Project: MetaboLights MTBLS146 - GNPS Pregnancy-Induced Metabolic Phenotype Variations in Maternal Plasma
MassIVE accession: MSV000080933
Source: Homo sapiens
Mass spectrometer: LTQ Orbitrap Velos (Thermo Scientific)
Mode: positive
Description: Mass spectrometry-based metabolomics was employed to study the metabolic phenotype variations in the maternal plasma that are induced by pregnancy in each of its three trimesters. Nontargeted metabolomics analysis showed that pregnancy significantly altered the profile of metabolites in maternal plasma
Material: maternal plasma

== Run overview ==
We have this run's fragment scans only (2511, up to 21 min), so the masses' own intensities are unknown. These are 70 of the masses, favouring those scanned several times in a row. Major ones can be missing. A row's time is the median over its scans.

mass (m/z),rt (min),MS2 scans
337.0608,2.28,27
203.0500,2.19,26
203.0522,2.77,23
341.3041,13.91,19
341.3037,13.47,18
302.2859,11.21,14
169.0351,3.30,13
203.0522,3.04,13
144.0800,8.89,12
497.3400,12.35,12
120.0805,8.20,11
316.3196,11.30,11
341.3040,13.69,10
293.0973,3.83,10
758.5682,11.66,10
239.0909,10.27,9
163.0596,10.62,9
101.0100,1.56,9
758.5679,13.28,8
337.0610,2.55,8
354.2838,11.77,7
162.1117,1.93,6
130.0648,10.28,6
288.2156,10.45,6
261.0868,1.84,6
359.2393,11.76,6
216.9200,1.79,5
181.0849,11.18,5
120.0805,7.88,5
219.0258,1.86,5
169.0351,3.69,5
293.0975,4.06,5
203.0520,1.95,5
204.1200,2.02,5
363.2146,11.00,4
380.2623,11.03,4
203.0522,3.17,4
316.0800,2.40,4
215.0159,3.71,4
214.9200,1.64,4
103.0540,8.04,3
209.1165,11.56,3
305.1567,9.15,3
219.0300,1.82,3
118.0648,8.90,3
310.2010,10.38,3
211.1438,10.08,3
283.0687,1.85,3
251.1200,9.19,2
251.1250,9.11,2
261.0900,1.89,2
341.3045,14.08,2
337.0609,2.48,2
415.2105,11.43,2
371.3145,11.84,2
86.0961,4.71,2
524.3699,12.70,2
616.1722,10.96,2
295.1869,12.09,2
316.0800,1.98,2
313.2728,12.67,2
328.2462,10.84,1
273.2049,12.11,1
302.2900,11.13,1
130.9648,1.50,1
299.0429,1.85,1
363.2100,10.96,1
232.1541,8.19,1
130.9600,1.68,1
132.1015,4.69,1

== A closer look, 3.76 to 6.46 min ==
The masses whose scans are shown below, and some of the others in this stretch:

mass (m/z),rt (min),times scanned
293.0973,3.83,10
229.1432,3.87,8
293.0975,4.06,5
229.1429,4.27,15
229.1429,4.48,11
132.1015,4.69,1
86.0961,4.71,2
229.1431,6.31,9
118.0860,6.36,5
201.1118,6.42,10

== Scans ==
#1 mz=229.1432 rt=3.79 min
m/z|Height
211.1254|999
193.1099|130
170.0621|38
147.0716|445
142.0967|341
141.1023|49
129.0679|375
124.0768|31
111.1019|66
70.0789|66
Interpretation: Ion formula probably C12H21O4+. Much of the strong signal is not assigned to this ion.

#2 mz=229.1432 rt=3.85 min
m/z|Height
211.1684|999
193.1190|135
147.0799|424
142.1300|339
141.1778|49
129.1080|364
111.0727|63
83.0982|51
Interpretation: Ion formula probably C12H21O4+. This scan alone may not settle the call. Much of the strong signal is not assigned to this ion.

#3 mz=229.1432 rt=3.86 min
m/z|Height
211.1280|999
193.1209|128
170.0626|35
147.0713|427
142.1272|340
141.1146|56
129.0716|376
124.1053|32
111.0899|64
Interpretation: Ion formula probably C12H21O4+. This scan alone may not settle the call. Much of the strong signal is not assigned to this ion.

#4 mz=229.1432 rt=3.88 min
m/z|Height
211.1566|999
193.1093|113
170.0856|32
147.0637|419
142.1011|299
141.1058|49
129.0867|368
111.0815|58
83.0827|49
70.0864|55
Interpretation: Ion formula probably C12H21O4+. This scan alone may not settle the call. Much of the strong signal is not assigned to this ion.

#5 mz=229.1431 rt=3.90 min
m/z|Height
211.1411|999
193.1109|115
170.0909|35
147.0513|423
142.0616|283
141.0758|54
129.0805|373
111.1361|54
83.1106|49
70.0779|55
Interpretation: Ion formula probably C12H21O4+. Much of the strong signal is not assigned to this ion.

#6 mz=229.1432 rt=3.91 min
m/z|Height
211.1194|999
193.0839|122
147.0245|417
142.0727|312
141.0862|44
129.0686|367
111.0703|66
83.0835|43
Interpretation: Ion formula probably C12H21O4+. This scan alone may not settle the call. Much of the strong signal is not assigned to this ion.

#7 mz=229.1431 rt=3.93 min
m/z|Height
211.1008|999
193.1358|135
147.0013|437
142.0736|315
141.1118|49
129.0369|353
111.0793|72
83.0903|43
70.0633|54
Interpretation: Ion formula probably C12H21O4+. This scan alone may not settle the call. Much of the strong signal is not assigned to this ion.

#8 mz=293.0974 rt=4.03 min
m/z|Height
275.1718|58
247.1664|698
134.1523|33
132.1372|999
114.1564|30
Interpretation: Ion formula probably C10H17N2O8+. This ion alone may not settle the call. Much of the strong signal is not assigned to this ion.

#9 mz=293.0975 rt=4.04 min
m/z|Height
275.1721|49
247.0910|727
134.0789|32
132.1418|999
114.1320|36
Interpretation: Ion formula probably C10H17N2O8+. This ion alone may not settle the call. Much of the strong signal is not assigned to this ion.

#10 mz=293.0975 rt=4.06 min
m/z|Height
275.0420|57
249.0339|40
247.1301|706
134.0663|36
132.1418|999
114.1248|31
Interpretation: Ion formula probably C10H17N2O8+. This ion alone may not settle the call. Much of the strong signal is not assigned to this ion.

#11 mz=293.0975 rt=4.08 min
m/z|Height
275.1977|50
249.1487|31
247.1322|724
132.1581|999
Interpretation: Ion formula probably C10H17N2O8+. This ion alone may not settle the call. Much of the strong signal is not assigned to this ion.

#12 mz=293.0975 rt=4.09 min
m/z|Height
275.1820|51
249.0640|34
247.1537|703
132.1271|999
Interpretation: Ion formula probably C10H17N2O8+. This ion alone may not settle the call.

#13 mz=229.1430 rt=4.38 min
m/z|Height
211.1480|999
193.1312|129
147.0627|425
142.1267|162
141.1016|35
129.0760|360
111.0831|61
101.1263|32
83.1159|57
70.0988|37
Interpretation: The ion is C12H21O4+. This scan alone may not settle the call. Much of the strong signal is not assigned to this ion.

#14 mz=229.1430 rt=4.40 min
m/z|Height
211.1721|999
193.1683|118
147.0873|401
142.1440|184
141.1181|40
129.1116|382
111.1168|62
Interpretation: Ion formula probably C12H21O4+. This scan alone may not settle the call. Much of the strong signal is not assigned to this ion.

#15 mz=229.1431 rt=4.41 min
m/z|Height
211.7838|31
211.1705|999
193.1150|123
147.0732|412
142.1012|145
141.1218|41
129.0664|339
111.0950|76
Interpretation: Ion formula probably C12H21O4+. This scan alone may not settle the call. Much of the strong signal is not assigned to this ion.

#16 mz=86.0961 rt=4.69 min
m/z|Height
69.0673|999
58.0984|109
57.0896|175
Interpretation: The ion is C5H12N+. This scan alone may not settle the call.

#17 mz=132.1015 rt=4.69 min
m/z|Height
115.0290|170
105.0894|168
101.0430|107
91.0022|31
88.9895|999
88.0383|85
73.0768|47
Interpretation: Ion formula probably C6H14NO2+. This scan alone may not settle the call. Much of the strong signal is not assigned to this ion.

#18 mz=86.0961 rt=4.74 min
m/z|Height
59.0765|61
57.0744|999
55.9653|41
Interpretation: Ion formula probably C5H12N+. Much of the strong signal is not assigned to this ion.

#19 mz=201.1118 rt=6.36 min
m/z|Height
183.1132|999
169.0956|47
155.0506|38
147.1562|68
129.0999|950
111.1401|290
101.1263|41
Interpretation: Ion formula probably C10H17O4+. This scan alone may not settle the call. Much of the strong signal is not assigned to this ion.

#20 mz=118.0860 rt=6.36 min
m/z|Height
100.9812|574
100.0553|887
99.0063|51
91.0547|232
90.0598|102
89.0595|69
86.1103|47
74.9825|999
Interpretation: Ion formula probably C5H12NO2+. This scan alone may not settle the call. Much of the strong signal is not assigned to this ion.

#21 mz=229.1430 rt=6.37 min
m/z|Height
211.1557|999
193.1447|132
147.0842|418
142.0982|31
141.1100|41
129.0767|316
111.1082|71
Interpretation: Ion formula probably C12H21O4+. This scan alone may not settle the call. Much of the strong signal is not assigned to this ion.

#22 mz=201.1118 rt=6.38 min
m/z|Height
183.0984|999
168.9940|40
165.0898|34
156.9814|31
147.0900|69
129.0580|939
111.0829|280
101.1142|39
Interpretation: Ion formula probably C10H17O4+. This scan alone may not settle the call. Much of the strong signal is not assigned to this ion.

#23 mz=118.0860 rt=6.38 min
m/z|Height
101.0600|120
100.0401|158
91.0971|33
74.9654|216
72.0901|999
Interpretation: Ion formula probably C5H12NO2+. Much of the strong signal is not assigned to this ion.

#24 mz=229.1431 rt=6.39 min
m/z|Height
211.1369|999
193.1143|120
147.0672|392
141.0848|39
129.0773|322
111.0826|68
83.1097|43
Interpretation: Ion formula probably C12H21O4+. This scan alone may not settle the call. Much of the strong signal is not assigned to this ion.

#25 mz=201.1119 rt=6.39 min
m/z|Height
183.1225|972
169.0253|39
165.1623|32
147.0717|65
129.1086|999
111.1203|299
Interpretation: Ion formula probably C10H17O4+. This scan alone may not settle the call. Much of the strong signal is not assigned to this ion.

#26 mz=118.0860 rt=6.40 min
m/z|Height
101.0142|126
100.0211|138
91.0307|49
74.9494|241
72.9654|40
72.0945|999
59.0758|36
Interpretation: Ion formula probably C5H12NO2+.

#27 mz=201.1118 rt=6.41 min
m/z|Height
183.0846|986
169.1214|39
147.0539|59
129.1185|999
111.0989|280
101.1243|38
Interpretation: Ion formula probably C10H17O4+. This scan alone may not settle the call. Much of the strong signal is not assigned to this ion.

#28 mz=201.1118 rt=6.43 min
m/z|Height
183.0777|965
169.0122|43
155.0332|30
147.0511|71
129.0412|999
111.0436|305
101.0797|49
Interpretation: Ion formula probably C10H17O4+. This scan alone may not settle the call. Much of the strong signal is not assigned to this ion.

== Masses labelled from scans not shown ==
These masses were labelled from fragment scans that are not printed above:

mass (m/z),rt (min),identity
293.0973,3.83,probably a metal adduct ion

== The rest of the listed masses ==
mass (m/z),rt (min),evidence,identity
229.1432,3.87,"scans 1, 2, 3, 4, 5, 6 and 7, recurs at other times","tentatively C12H21O4+ (the spectrum may be mixed) (perhaps background, or a peak's tail)"
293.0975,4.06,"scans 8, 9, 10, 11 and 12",tentatively C10H17N2O8+ (the spectrum may be mixed)
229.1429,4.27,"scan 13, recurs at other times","probably C12H21O4+ (the spectrum may be mixed) (perhaps background, or a peak's tail)"
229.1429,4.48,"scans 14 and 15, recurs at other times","tentatively C12H21O4+ (the spectrum may be mixed) (perhaps background, or a peak's tail)"
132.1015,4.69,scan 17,tentatively C6H14NO2+ (the spectrum may be mixed)
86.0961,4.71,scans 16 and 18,probably C5H12N+
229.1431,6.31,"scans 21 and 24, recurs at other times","tentatively C12H21O4+ (the spectrum may be mixed) (perhaps background, or a peak's tail)"
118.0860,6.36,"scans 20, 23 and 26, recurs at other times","tentatively C5H12NO2+ (the spectrum may be mixed) (perhaps background, or a peak's tail)"
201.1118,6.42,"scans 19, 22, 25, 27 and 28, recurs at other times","tentatively C10H17O4+ (the spectrum may be mixed) (perhaps background, or a peak's tail)"